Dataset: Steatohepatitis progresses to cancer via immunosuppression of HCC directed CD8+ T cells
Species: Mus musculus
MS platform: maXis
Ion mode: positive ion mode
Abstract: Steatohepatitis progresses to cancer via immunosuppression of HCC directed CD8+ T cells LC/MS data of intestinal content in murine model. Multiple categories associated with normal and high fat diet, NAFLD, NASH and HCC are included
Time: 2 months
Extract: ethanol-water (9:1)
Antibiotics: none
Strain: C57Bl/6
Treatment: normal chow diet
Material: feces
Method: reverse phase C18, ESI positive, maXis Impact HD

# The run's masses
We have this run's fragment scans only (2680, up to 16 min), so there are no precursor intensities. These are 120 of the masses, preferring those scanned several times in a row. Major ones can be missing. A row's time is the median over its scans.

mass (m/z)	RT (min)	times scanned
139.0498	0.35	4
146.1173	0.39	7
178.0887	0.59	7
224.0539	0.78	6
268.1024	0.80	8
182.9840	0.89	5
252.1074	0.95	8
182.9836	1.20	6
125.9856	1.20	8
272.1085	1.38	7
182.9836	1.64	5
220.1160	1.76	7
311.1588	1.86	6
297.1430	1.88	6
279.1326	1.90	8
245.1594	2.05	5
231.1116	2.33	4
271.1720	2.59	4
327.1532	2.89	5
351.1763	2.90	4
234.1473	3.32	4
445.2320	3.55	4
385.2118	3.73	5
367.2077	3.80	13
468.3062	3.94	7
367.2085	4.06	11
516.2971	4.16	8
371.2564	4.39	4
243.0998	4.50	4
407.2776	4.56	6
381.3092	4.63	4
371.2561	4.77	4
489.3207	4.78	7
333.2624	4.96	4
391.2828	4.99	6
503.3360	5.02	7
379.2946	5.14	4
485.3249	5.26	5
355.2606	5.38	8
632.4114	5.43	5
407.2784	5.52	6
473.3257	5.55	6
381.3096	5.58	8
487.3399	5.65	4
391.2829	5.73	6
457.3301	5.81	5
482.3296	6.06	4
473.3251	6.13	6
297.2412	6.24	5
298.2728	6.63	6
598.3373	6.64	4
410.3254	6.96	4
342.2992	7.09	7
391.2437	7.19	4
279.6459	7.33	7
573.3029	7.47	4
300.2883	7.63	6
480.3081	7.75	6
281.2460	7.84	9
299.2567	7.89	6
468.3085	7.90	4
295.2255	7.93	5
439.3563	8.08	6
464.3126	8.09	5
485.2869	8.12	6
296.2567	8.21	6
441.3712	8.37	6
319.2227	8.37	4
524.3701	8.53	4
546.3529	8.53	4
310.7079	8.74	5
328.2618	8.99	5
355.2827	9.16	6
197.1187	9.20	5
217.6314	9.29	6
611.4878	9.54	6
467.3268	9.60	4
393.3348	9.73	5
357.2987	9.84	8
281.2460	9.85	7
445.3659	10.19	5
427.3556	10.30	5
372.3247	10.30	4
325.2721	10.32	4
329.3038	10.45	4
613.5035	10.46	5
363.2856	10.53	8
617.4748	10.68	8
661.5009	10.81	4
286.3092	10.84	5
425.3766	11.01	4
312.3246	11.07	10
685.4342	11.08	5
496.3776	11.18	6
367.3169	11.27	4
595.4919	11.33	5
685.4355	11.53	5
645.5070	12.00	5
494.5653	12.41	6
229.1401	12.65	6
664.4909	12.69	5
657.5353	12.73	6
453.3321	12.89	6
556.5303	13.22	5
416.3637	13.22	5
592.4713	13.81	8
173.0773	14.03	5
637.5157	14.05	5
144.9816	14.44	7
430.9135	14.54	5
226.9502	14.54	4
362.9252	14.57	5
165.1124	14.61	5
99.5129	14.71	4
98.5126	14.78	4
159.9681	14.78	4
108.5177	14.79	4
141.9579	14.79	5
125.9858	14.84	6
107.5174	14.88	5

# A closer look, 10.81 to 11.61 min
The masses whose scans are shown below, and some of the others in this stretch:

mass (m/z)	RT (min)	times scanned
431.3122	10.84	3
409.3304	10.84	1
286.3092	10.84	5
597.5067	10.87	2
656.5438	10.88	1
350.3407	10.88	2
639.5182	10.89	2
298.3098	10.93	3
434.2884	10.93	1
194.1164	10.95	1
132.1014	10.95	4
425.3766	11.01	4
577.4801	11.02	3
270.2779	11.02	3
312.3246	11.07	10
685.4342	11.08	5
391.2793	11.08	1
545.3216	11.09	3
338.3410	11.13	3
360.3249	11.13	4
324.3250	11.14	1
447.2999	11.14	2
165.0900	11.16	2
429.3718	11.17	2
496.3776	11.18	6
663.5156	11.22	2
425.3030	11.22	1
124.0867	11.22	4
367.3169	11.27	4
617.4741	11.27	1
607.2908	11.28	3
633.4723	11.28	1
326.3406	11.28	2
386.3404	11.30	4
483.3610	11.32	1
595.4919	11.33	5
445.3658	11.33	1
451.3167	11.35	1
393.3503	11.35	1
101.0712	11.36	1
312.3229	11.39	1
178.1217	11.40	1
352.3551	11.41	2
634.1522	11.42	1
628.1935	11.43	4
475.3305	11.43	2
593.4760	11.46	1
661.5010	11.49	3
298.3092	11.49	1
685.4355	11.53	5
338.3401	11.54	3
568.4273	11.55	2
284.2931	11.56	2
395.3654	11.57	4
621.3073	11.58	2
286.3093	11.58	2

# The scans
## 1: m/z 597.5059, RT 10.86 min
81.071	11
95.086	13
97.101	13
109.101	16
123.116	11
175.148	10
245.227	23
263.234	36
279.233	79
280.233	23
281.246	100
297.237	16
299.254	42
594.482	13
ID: The ion is C36H69O6+. (p = 0.98). Class: Fatty Acyls.
Assigned peaks: 299.254 C18H35O3+ | 281.246 C18H33O2+ | 279.233 C18H31O2+ | 263.234 C18H31O+ | 245.227 C18H29+ | 175.148 C13H19+ | 123.116 C9H15+ | 109.101 C8H13+ | 97.101 C7H13+ | 95.086 C7H11+

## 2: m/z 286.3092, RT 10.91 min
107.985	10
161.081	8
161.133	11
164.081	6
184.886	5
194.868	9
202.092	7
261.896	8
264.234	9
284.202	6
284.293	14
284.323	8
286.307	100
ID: The ion is C18H40NO+. A better scan would help confirm this.

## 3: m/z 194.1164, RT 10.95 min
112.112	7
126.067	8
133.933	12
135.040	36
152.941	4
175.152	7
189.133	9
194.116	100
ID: Tentative composition C11H16NO2+. A better scan would help confirm this.

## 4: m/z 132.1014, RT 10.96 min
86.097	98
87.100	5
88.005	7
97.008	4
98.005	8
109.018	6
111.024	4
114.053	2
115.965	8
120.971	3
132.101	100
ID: Tentatively Leucine, CC(C)CC(N)C(=O)O or a related isomer (C6H13NO2, [M+H]+). (p = 0.52). Class: Carboxylic acids and derivatives.
Assigned peaks: 132.101 precursor | 86.097 C5H12N+ (loss of CH2O2)

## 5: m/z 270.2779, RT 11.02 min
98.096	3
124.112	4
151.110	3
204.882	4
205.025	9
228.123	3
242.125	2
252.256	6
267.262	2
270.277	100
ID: Tentative composition C17H36NO+. A better scan would help confirm this.

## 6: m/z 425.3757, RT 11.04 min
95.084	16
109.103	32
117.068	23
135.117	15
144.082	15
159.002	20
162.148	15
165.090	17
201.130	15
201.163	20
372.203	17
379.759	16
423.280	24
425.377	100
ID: The ion is C30H49O+. A better scan would help confirm this. Some main peaks are unassigned, so the spectrum may be mixed.

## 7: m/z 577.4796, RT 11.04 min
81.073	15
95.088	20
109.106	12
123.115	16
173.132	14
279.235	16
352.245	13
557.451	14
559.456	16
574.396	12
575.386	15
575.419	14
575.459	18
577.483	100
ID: Tentative composition C36H65O5+. A better scan would help confirm this.

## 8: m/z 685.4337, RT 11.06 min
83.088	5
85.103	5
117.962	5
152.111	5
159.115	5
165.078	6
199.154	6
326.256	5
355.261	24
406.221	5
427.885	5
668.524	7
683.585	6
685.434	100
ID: Tentative composition C42H63NaO4P+. This ion alone may not settle the call.

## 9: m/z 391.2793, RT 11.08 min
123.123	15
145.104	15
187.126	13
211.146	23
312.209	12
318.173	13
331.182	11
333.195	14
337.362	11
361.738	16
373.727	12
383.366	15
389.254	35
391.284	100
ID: Tentative composition C22H40NaO4+. This ion alone may not settle the call. Some main peaks are unassigned, so the spectrum may be mixed.

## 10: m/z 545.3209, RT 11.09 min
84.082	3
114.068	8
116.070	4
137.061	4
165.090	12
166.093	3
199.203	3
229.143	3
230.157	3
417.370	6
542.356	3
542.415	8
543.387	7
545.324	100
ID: Small ions: 116.070 C5H10NO2+, 84.082 C5H10N+. Commonly read as 84.082 (lysine or pipecolate immonium), though other structures fit.

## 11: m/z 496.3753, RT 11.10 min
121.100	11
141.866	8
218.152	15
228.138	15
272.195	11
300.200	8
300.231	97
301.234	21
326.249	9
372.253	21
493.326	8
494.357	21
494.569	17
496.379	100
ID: Tentative composition C32H50NO3+. A better scan would help confirm this. (p = 0.86).
Assigned peaks: 496.379 precursor | 372.253 C23H34NO3+ (loss of C9H16) | 326.249 C22H32NO+ (loss of C10H18O2) | 300.231 C20H30NO+ (loss of C12H20O2) | 228.138 C15H18NO+ | 218.152 C14H20NO+ | 121.100 C9H13+

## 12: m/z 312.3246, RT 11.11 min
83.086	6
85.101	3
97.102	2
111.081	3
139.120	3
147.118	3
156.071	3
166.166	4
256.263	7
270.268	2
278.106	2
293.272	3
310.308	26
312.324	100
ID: Tentative composition C20H42NO+.

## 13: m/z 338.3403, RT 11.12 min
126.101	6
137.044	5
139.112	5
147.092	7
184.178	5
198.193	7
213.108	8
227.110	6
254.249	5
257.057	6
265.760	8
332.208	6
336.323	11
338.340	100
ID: Tentative composition C22H44NO+. A better scan would help confirm this.

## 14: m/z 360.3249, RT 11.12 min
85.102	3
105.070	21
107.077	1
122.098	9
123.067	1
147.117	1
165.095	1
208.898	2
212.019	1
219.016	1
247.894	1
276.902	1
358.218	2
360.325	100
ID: [M+H]+ of C24H41NO; probably C16 0 N-Acyl 2-phenylethylamine, CCCCCCCCCCCCCCCC(=O)NCCc1ccccc1 or a near isomer. (p = 0.75). Class: Fatty Acyls.
Possible structures for C24H41NO [M+H]+ (probability): C16 0 N-Acyl 2-phenylethylamine, CCCCCCCCCCCCCCCC(=O)NCCc1ccccc1, p=0.43 | N-[(4-methylphenyl)methyl]hexadecanamide, CCCCCCCCCCCCCCCC(=O)NCc1ccc(C)cc1, p=0.04 | not listed, p=0.53
Assigned peaks: 360.325 precursor | 147.117 C11H15+ | 122.098 C8H12N+ | 105.070 C8H9+ | 85.102 C6H13+

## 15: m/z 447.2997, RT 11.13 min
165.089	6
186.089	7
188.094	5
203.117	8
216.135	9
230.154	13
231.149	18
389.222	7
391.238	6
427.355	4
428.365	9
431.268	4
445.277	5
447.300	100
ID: Tentative composition C29H39N2O2+. This spectrum alone may not be enough to confirm it. (p = 0.58).
Assigned peaks: 447.300 precursor | 431.268 C28H35N2O2+ (loss of CH4) | 391.238 C25H31N2O2+ (loss of C4H8) | 389.222 C25H29N2O2+ (loss of C4H10) | 231.149 C14H19N2O+ | 230.154 C15H20NO+ | 203.117 C12H15N2O+ | 186.089 C12H12NO+ | 165.089 C10H13O2+

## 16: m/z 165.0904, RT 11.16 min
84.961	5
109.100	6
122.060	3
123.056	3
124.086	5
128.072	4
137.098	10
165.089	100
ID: The ion is C10H13O2+. A better scan would help confirm this.

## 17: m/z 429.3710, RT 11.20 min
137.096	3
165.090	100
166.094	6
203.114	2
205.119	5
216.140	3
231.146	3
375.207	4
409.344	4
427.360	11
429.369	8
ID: Tentative composition C29H49O2+. (p = 0.83).
Assigned peaks: 429.369 precursor | 205.119 C13H17O2+ | 165.090 C10H13O2+

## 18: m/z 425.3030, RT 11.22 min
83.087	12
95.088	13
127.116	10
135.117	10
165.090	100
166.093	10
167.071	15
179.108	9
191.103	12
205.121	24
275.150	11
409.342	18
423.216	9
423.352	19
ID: Tentative composition C28H41O3+. (p = 0.59).
Assigned peaks: 205.121 C13H17O2+ | 179.108 C11H15O2+ | 167.071 C9H11O3+ | 165.090 C10H13O2+ | 135.117 C10H15+ | 83.087 C6H11+

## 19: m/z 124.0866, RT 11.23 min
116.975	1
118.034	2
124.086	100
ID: Tentative composition C6H10N3+. A better scan would help confirm this.

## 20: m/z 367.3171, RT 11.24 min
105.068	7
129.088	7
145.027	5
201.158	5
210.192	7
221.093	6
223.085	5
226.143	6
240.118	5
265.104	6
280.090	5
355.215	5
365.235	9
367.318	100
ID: Tentative composition C21H44NaO3+. A better scan would help confirm this.

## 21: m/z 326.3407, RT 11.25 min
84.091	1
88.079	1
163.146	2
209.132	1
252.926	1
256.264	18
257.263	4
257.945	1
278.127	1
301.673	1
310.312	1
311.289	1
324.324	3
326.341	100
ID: Tentatively amylamine-C16:0, CCCCCCCCCCCCCCCC(=O)NCCCCC or a related isomer (C21H43NO, [M+H]+). A better scan would help confirm this. (p = 0.60).
Possible structures for C21H43NO [M+H]+ (probability): amylamine-C16:0, CCCCCCCCCCCCCCCC(=O)NCCCCC, p=0.13 | not listed, p=0.87
Assigned peaks: 326.341 precursor | 310.312 C20H40NO+ (loss of CH4) | 256.264 C16H34NO+ (loss of C5H10) | 163.146 C12H19+

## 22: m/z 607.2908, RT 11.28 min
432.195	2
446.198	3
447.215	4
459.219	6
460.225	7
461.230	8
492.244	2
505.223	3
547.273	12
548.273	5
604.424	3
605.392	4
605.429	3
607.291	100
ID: Tentative composition C33H44NaO9+. A better scan would help confirm this.

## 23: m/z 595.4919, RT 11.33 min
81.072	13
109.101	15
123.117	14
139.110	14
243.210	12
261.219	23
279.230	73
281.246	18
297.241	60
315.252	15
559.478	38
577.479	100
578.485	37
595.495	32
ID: C36H67O6+; most likely C36H66O6 as [M+H]+. No structure assigned. (p = 0.78).
Assigned peaks: 595.495 precursor | 577.479 C36H65O5+ (loss of H2O) | 315.252 C18H35O4+ | 297.241 C18H33O3+ | 281.246 C18H33O2+ | 279.230 C18H31O2+ | 261.219 C18H29O+ | 243.210 C18H27+ | 139.110 C9H15O+ | 123.117 C9H15+ | 109.101 C8H13+

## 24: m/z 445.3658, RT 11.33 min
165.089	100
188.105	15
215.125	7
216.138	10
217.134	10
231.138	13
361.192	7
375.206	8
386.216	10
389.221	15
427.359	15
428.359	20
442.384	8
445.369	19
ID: Tentative composition C29H49O3+. (p = 0.67).
Assigned peaks: 445.369 precursor | 427.359 C29H47O2+ (loss of H2O) | 231.138 C15H19O2+ | 165.089 C10H13O2+

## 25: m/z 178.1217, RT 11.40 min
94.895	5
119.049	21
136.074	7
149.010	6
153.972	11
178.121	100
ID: C11H16NO+; most likely C11H15NO as [M+H]+. No structure assigned. (p = 0.98).
Possible structures for C11H17NO2 [M+H-H2O]+ (probability): Deterenol, CC(C)NCC(O)c1ccc(O)cc1, p=0.11 | not listed, p=0.89
Assigned peaks: 178.121 precursor | 136.074 C8H10NO+ (loss of C3H6) | 119.049 C8H7O+ (loss of C3H9N)

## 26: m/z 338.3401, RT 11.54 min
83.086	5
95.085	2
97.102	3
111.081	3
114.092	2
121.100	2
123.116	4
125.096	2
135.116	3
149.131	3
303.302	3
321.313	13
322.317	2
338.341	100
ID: Lipid FA 22:1 amide (C22H43NO, [M+H]+), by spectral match. (fatty acid amide).
Assigned peaks: 338.341 precursor | 321.313 C22H41O+ (loss of NH3) | 303.302 C22H39+ (loss of H2O + NH3) | 149.131 C11H17+ | 135.116 C10H15+ | 125.096 C8H13O+ | 123.116 C9H15+ | 121.100 C9H13+ | 114.092 C6H12NO+ | 111.081 C7H11O+ | 97.102 C7H13+ | 95.085 C7H11+ | 83.086 C6H11+

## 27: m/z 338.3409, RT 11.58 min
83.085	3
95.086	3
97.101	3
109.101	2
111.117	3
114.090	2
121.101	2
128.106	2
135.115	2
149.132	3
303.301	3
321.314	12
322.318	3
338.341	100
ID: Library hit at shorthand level: FA 22:1 amide | C22H43NO | [M+H]+. Compound class: fatty acid amide.
Assigned peaks: 338.341 precursor | 321.314 C22H41O+ (loss of NH3) | 149.132 C11H17+ | 135.115 C10H15+ | 128.106 C7H14NO+ | 121.101 C9H13+ | 114.090 C6H12NO+ | 111.117 C8H15+ | 109.101 C8H13+ | 97.101 C7H13+ | 95.086 C7H11+ | 83.085 C6H11+

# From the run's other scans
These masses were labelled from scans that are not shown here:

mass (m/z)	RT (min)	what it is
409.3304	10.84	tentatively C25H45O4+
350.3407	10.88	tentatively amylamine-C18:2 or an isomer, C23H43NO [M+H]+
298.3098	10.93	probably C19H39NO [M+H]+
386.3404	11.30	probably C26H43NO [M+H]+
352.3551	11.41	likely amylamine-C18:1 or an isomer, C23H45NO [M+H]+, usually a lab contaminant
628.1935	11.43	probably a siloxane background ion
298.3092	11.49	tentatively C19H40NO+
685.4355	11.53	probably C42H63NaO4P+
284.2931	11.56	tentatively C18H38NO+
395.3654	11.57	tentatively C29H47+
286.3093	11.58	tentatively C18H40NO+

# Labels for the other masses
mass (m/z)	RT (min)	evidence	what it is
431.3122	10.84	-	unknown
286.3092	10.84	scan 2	probably C18H40NO+
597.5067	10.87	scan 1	C36H69O6+
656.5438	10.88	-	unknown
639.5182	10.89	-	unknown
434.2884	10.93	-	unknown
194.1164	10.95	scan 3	tentatively C11H16NO2+
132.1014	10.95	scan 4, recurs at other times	tentatively Leucine or an isomer, C6H13NO2 [M+H]+ (perhaps background, or a peak's tail)
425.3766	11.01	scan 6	probably C30H49O+ (the spectrum may be mixed)
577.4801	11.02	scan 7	tentatively C36H65O5+
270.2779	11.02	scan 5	tentatively C17H36NO+
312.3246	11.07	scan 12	tentatively C20H42NO+
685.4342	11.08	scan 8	tentatively C42H63NaO4P+
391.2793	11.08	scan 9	tentatively C22H40NaO4+ (the spectrum may be mixed)
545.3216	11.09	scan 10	unknown
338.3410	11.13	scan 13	tentatively C22H44NO+
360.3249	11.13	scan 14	likely C16 0 N-Acyl 2-phenylethylamine or an isomer, C24H41NO [M+H]+
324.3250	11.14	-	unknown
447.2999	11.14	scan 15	tentatively C29H39N2O2+
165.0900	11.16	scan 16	probably C10H13O2+
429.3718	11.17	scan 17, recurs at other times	tentatively C29H49O2+ (perhaps background, or a peak's tail)
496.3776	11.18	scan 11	tentatively C32H50NO3+
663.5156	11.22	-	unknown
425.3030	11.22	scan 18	tentatively C28H41O3+
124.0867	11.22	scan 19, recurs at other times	tentatively C6H10N3+ (perhaps background, or a peak's tail)
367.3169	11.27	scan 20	tentatively C21H44NaO3+
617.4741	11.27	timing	probably [M+Na]+ of the molecule that gives 595.4919 (C36H66O6)
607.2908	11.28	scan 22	tentatively C33H44NaO9+
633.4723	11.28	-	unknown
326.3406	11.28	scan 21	tentatively amylamine-C16:0 or an isomer, C21H43NO [M+H]+, usually a lab contaminant
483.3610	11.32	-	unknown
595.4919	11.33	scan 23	probably C36H66O6 [M+H]+
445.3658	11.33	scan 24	tentatively C29H49O3+
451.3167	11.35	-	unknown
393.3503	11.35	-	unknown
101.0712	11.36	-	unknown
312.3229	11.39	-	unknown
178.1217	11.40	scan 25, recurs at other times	probably C11H15NO [M+H]+ (perhaps background, or a peak's tail)
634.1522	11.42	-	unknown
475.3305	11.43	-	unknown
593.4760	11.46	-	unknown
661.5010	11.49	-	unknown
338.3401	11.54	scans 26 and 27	putatively FA 22:1 amide, C22H43NO [M+H]+, usually a lab contaminant
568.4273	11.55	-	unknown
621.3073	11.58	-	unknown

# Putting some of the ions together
- At 11.33 min, 2 masses probably come from one molecule, C36H66O6: 595.4919 [M+H]+ and 617.4741 [M+Na]+.